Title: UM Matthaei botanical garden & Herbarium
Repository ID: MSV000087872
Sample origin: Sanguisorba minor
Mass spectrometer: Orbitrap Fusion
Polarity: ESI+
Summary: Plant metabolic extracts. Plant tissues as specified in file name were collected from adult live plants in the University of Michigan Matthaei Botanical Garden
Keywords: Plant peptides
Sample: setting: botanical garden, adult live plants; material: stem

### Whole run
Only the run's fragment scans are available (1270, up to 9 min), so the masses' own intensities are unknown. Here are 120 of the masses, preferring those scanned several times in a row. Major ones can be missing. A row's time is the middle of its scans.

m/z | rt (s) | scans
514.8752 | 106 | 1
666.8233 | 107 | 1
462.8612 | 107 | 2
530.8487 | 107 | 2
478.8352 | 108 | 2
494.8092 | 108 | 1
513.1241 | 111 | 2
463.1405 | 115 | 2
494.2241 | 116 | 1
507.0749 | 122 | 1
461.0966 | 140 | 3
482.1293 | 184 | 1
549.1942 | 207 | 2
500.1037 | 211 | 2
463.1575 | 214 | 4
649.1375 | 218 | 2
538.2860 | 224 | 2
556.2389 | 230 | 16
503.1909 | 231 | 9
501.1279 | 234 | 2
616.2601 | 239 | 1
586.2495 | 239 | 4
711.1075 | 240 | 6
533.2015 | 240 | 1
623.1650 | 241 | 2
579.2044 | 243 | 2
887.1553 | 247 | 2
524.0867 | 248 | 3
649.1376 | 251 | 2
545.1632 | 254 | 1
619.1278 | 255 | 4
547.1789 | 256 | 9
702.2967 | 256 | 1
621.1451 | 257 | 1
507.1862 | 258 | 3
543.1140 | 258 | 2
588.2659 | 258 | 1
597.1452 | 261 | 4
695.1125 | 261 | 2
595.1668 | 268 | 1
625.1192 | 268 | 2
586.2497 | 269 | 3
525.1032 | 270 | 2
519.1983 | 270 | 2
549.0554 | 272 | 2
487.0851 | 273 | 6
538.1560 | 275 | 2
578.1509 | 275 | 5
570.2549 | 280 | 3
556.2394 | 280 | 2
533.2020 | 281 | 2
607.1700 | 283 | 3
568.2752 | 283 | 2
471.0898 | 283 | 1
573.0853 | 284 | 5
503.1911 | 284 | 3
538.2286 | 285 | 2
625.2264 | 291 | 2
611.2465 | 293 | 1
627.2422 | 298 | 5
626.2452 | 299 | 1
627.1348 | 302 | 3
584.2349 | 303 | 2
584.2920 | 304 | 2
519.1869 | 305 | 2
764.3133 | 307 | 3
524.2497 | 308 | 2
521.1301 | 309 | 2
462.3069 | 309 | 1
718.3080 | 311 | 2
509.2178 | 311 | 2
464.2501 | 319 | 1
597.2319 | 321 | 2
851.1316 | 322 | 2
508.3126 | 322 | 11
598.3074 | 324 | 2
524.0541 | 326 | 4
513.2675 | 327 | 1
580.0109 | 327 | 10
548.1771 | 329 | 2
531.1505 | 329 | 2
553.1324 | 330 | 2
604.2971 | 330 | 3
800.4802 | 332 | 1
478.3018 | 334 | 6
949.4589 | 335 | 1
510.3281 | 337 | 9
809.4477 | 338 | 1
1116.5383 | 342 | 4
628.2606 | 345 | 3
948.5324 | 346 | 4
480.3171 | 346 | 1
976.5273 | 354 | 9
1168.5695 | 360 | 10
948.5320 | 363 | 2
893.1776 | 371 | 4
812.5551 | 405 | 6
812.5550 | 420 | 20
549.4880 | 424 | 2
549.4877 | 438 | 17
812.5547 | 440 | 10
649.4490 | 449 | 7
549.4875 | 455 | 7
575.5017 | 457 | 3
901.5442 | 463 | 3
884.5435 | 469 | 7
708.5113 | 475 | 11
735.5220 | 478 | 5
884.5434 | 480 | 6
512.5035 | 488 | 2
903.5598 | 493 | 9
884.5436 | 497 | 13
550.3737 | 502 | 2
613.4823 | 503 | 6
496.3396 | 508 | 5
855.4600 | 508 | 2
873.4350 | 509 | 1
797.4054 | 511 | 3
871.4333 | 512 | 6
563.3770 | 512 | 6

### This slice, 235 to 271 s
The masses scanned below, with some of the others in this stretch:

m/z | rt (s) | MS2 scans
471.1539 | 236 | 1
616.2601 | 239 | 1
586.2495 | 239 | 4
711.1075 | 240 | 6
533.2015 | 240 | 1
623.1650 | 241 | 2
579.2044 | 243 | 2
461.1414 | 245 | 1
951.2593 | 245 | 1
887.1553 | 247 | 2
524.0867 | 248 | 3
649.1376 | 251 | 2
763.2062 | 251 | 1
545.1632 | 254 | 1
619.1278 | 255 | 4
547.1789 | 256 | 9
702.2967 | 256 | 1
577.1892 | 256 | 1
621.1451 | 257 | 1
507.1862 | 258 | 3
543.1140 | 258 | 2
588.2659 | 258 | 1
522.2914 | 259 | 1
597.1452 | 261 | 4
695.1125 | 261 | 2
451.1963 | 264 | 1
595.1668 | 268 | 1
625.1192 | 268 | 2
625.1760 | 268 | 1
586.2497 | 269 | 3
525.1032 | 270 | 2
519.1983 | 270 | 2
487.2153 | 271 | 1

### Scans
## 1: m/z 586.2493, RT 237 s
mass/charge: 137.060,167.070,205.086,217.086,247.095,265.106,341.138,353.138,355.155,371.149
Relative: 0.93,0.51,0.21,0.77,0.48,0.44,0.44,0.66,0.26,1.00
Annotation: Level 3: related to the [M+NH4]+ ion of Cycloolivil glucoside, COc1cc2c(cc1O)C(c1ccc(OC3OC(CO)C(O)C(O)C3O)c(OC)c1)C(CO)C(O)(CO)C2, with +CH2O (+30.0106 Da). So [M+NH4]+ of C27H36O13. The scaffold is a hypothesis.

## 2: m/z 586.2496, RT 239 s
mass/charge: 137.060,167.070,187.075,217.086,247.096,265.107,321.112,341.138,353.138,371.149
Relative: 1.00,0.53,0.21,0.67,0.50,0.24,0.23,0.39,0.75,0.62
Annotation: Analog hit: Olivil 4'-O-glucoside | COc1cc(C2OCC(O)(Cc3ccc(OC4OC(CO)C(O)C(O)C4O)c(OC)c3)C2CO)ccc1O | [M+NH4]+ | delta +30.0106 | +CH2O. Ion C27H40NO13+, neutral C27H36O13. The scaffold is a hypothesis.

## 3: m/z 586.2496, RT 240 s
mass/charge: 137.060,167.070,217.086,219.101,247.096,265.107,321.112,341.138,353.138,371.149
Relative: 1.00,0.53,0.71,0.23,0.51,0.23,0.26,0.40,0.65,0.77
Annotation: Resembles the [M+NH4]+ spectrum of Olivil 4'-O-glucoside (COc1cc(C2OCC(O)(Cc3ccc(OC4OC(CO)C(O)C(O)C4O)c(OC)c3)C2CO)ccc1O, m/z 556.2389); the precursor differs by +CH2O. That gives C27H36O13 ([M+NH4]+). The formula is firmer than the structure.

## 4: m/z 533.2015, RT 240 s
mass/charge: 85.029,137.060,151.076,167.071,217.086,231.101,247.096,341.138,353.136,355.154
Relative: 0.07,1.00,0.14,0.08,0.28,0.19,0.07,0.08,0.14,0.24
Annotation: Comes out with scan 1, and the two masses fit one molecule, C27H36O13, as [M+NH4]+ there and [M+H-2H2O]+ here. So this ion is probably C27H33O11+.

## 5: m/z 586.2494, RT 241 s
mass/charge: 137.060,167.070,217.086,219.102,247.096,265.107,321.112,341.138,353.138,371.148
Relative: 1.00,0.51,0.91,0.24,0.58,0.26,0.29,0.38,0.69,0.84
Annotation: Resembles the [M+NH4]+ spectrum of Olivil 4'-O-glucoside (COc1cc(C2OCC(O)(Cc3ccc(OC4OC(CO)C(O)C(O)C4O)c(OC)c3)C2CO)ccc1O, m/z 556.2389); the precursor differs by +CH2O. So [M+NH4]+ of C27H36O13. The scaffold is a hypothesis.

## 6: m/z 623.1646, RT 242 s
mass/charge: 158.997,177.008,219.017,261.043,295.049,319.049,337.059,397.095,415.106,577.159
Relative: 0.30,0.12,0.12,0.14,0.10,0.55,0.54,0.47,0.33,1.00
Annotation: Neutral losses: CH2O2 to 577.159. Formula candidates: C25H37O14P2+, score 0.24. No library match.

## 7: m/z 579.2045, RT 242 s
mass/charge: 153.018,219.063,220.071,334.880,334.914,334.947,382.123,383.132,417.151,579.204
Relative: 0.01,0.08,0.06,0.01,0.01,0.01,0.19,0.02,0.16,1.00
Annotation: Likely formula C26H36O13 ([M+Na]+, ion C26H36NaO13+). (p = 0.97) Likely class: Lignan glycosides.

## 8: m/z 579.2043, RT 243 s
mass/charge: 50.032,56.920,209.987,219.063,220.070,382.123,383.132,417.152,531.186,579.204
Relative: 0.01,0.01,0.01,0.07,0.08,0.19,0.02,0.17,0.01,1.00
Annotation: Likely formula C26H36O13 ([M+Na]+, ion C26H36NaO13+). (p = 0.98) Likely class: Lignan glycosides.

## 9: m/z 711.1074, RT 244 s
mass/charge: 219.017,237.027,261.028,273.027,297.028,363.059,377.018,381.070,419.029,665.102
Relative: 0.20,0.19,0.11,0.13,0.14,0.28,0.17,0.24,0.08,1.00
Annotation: Precursor ion composition C18H35N2O23S2+; no structure assigned.

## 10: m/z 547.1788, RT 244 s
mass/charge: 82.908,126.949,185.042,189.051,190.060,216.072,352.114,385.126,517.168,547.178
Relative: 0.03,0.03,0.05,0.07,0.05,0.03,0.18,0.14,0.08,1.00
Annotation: Likely formula C25H32O12 ([M+Na]+, ion C25H32NaO12+). (p = 0.95).
Ranked candidates for C25H32O12 [M+Na]+:
COc1cc(C(=O)C(CO)Oc2ccc(CCCO)cc2OC2OC(CO)C(O)C(O)C2O)ccc1O (in silico): 0.17
something else: 0.83

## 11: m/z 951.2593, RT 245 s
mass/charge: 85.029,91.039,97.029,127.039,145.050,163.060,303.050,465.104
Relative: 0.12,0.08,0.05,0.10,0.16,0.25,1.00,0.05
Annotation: Ion formula C39H51O27+; adduct and structure open. (p = 0.98) Likely class: Flavonoids.

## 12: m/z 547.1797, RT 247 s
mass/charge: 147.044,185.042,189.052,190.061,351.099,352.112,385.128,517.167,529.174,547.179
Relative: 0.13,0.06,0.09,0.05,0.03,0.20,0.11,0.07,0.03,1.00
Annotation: Likely formula C25H32O12 ([M+Na]+, ion C25H32NaO12+). (p = 0.95).
Ranked candidates for C25H32O12 [M+Na]+:
COc1cc(C(=O)C(CO)Oc2ccc(CCCO)cc2OC2OC(CO)C(O)C(O)C2O)ccc1O (in silico): 0.17
something else: 0.83

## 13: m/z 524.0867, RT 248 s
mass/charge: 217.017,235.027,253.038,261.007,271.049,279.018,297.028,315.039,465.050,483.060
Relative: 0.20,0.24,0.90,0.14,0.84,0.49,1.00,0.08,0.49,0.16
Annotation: Formula candidates: C22H22NO12S+, score 0.12. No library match.

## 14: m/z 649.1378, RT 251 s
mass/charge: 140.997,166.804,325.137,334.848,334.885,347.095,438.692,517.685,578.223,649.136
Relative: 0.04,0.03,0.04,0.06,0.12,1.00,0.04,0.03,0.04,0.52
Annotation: Ion formula C27H30NaO17+; adduct and structure open. (p = 0.91) Likely class: Flavonoids.

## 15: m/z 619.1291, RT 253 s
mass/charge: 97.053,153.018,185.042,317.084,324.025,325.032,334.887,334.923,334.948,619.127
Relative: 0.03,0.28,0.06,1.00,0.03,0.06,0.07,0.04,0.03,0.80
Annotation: [M+Na]+ of C26H28O16; a weak lead is Quercetin 3-sambubioside, O=c1c(OC2OC(CO)C(O)C(O)C2OC2OCC(O)C(O)C2O)c(-c2ccc(O)c(O)c2)oc2cc(O)cc(O)c12 or something close to it. (p = 0.51). Likely class: Flavonoids.
Ranked candidates for C26H28O16 [M+Na]+:
Quercetin 3-sambubioside, O=c1c(OC2OC(CO)C(O)C(O)C2OC2OCC(O)C(O)C2O)c(-c2ccc(O)c(O)c2)oc2cc(O)cc(O)c12: 0.29
Quercetin-3-O-vicianoside, O=c1c(OC2OC(COC3OCC(O)C(O)C3O)C(O)C(O)C2O)c(-c2ccc(O)c(O)c2)oc2cc(O)cc(O)c12: 0.05
something else: 0.66

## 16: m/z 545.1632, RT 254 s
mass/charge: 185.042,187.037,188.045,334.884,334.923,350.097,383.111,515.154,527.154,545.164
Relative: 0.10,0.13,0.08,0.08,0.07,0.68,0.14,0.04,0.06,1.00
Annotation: Likely formula C25H30O12 ([M+Na]+, ion C25H30NaO12+). (p = 0.97). Likely class: Organooxygen compounds.
Ranked candidates for C25H30O12 [M+Na]+:
COc1cc(C(=O)C(CO)Oc2ccc(C=CCO)cc2OC2OC(CO)C(O)C(O)C2O)ccc1O (in silico): 0.10
something else: 0.90

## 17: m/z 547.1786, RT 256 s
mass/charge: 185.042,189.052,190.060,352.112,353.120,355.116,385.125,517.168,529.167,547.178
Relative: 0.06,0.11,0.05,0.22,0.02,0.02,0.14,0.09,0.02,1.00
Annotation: Likely formula C25H32O12 ([M+Na]+, ion C25H32NaO12+). (p = 0.99).
Ranked candidates for C25H32O12 [M+Na]+:
COc1cc(C(=O)C(CO)Oc2ccc(CCCO)cc2OC2OC(CO)C(O)C(O)C2O)ccc1O (in silico): 0.17
something else: 0.83

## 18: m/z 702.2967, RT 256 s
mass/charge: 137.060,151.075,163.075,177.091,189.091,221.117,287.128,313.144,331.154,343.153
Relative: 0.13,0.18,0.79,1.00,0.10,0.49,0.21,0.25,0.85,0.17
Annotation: Likely formula C32H44O16 ([M+NH4]+, ion C32H48NO16+). (p = 0.99) Likely class: 2-arylbenzofuran flavonoids.

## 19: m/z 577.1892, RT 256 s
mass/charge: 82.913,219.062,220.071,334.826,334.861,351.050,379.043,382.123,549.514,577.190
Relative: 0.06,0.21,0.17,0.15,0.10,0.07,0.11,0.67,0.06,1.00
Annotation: Best ion formula, uncertain: C26H34NaO13+. (p = 0.89).
Ranked candidates for C26H34O13 [M+Na]+:
COc1cc(C(=O)CCO)ccc1OC(CO)C(O)c1ccc(OC2OC(CO)C(O)C(O)C2O)c(OC)c1: 0.11
something else: 0.89

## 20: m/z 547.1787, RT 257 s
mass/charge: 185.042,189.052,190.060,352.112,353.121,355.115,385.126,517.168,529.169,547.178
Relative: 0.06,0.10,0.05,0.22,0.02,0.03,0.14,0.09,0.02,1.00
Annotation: Likely formula C25H32O12 ([M+Na]+, ion C25H32NaO12+). (p = 0.99).
Ranked candidates for C25H32O12 [M+Na]+:
COc1cc(C(=O)C(CO)Oc2ccc(CCCO)cc2OC2OC(CO)C(O)C(O)C2O)ccc1O (in silico): 0.17
something else: 0.83

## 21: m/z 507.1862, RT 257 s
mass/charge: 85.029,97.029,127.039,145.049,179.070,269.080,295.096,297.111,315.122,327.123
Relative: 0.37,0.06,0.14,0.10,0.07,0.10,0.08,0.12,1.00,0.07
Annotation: Ion formula C25H31O11+; adduct and structure open. (p = 1.00) Likely class: 2-arylbenzofuran flavonoids.

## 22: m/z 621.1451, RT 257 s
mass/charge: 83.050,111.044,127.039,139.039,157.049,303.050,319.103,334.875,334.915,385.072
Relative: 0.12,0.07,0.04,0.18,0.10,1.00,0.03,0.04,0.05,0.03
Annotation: Likely formula C28H28O16 ([M+H]+, ion C28H29O16+). (p = 0.91) Likely class: Flavonoids.

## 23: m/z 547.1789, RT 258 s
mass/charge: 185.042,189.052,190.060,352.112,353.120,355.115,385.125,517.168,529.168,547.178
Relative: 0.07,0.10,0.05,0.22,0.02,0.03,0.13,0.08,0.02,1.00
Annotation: Likely formula C25H32O12 ([M+Na]+, ion C25H32NaO12+). (p = 0.99).
Ranked candidates for C25H32O12 [M+Na]+:
COc1cc(C(=O)C(CO)Oc2ccc(CCCO)cc2OC2OC(CO)C(O)C(O)C2O)ccc1O (in silico): 0.17
something else: 0.83

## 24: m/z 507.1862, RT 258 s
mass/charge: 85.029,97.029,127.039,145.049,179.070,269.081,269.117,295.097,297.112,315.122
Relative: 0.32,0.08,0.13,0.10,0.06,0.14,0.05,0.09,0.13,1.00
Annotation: Ion formula C25H31O11+; adduct and structure open. (p = 1.00) Likely class: 2-arylbenzofuran flavonoids.

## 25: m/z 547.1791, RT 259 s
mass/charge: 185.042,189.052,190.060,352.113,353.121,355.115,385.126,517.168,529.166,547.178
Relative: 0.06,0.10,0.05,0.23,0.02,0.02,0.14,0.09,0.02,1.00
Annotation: Likely formula C25H32O12 ([M+Na]+, ion C25H32NaO12+). (p = 0.99).
Ranked candidates for C25H32O12 [M+Na]+:
COc1cc(C(=O)C(CO)Oc2ccc(CCCO)cc2OC2OC(CO)C(O)C(O)C2O)ccc1O (in silico): 0.17
something else: 0.83

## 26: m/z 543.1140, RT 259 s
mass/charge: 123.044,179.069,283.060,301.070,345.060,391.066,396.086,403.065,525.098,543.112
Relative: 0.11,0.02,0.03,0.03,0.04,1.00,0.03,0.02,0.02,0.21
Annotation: Best ion formula, uncertain: C26H23O13+. This ion alone may not settle the call. (p = 0.76)

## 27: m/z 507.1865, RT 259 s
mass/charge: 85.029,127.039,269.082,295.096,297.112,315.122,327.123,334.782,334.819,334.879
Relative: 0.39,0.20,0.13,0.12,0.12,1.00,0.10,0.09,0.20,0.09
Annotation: Ion formula C25H31O11+; adduct and structure open. (p = 1.00) Likely class: 2-arylbenzofuran flavonoids.

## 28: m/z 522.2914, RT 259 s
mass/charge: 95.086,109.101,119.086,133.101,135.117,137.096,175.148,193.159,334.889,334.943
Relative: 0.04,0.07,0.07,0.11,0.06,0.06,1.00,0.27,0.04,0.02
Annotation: Likely formula C24H40O11 ([M+NH4]+, ion C24H44NO11+). (p = 0.95) Likely class: Fatty Acyls.

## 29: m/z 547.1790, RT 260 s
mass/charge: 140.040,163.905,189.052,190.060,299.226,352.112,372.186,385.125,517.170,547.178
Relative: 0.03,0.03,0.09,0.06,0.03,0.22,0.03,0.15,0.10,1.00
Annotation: Likely formula C25H32O12 ([M+Na]+, ion C25H32NaO12+). (p = 0.96).
Ranked candidates for C25H32O12 [M+Na]+:
COc1cc(C(=O)C(CO)Oc2ccc(CCCO)cc2OC2OC(CO)C(O)C(O)C2O)ccc1O (in silico): 0.17
something else: 0.83

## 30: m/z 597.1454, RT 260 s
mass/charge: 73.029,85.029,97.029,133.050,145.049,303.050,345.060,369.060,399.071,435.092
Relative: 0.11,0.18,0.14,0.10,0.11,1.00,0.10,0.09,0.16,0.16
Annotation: Ion formula C26H29O16+; adduct and structure open. (p = 1.00) Likely class: Flavonoids.

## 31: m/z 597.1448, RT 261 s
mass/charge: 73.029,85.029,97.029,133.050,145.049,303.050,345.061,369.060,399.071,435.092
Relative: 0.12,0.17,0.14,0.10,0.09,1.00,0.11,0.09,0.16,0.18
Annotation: Ion formula C26H29O16+; adduct and structure open. (p = 1.00) Likely class: Flavonoids.

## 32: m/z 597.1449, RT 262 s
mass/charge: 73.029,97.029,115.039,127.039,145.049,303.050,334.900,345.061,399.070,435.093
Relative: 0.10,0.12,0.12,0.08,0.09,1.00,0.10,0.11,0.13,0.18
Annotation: Ion formula C26H29O16+; adduct and structure open. (p = 1.00) Likely class: Flavonoids.

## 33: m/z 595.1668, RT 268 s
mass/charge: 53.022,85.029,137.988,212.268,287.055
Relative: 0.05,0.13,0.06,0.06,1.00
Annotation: Ion formula C27H31O15+; adduct and structure open. (p = 1.00) Likely class: Flavonoids.

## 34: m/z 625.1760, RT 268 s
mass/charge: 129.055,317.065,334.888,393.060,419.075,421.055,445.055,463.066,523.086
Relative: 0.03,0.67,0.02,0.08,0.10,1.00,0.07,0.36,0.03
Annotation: Best ion formula, uncertain: C26H34NaO16+. A better scan would help confirm this.

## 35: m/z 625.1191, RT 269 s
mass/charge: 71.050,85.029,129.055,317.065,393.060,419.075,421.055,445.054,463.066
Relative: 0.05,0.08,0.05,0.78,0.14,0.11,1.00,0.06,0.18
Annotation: Neutral losses: C6H10O5 to 463.066. Likely formula C28H26O15 ([M+Na]+, ion C28H26NaO15+). A better scan would help confirm this. (p = 0.77).
Ranked candidates for C28H26O15 [M+Na]+:
O=C(OCC1OC(Oc2cc(O)c3c(c2)OC(c2cc(O)cc(O)c2)CC3=O)C(O)C(O)C1O)c1cc(O)c(O)c(O)c1: 0.09
Eriodictyol 7-(6-galloylglucoside), O=C(OCC1OC(Oc2cc(O)c3c(c2)OC(c2ccc(O)c(O)c2)CC3=O)C(O)C(O)C1O)c1cc(O)c(O)c(O)c1: 0.04
something else: 0.87

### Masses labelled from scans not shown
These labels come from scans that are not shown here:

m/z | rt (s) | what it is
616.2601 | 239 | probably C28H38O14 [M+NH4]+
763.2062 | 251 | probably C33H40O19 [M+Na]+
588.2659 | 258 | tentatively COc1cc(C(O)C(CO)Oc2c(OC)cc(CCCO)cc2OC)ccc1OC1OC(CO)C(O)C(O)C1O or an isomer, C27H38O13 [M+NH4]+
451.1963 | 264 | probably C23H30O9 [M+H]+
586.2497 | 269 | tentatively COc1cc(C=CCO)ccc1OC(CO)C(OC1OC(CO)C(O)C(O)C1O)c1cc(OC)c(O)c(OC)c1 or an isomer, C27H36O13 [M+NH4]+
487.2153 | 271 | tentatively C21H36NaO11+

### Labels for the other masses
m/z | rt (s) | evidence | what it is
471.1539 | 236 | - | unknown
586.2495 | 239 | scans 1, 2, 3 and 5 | probably C27H36O13 [M+NH4]+
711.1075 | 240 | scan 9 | C18H35N2O23S2+
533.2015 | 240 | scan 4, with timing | probably [M+H-2H2O]+ of the molecule that gives 586.2495 (C27H36O13)
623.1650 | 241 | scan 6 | unknown
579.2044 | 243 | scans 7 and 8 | probably C26H36O13 [M+Na]+
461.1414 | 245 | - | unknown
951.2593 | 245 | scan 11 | C39H51O27+
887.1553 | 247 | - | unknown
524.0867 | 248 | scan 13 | unknown
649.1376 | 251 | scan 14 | C27H30NaO17+
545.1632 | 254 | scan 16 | probably C25H30O12 [M+Na]+
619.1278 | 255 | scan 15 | tentatively Quercetin 3-sambubioside or an isomer, C26H28O16 [M+Na]+
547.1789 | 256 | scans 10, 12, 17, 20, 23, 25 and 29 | probably C25H32O12 [M+Na]+
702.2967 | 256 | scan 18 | probably C32H44O16 [M+NH4]+
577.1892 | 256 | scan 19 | tentatively C26H34NaO13+
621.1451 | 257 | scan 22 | probably C28H28O16 [M+H]+
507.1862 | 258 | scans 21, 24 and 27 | C25H31O11+
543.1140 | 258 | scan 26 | tentatively C26H23O13+
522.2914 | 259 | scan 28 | probably C24H40O11 [M+NH4]+
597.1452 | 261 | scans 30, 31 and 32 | C26H29O16+
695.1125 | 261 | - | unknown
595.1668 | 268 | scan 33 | C27H31O15+
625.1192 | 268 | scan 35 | probably C28H26O15 [M+Na]+
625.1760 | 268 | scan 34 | tentatively C26H34NaO16+
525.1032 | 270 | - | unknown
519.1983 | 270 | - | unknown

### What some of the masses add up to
- At 239 s, 2 masses probably come from one molecule, C27H36O13: 586.2495 [M+NH4]+ and 533.2015 [M+H-2H2O]+.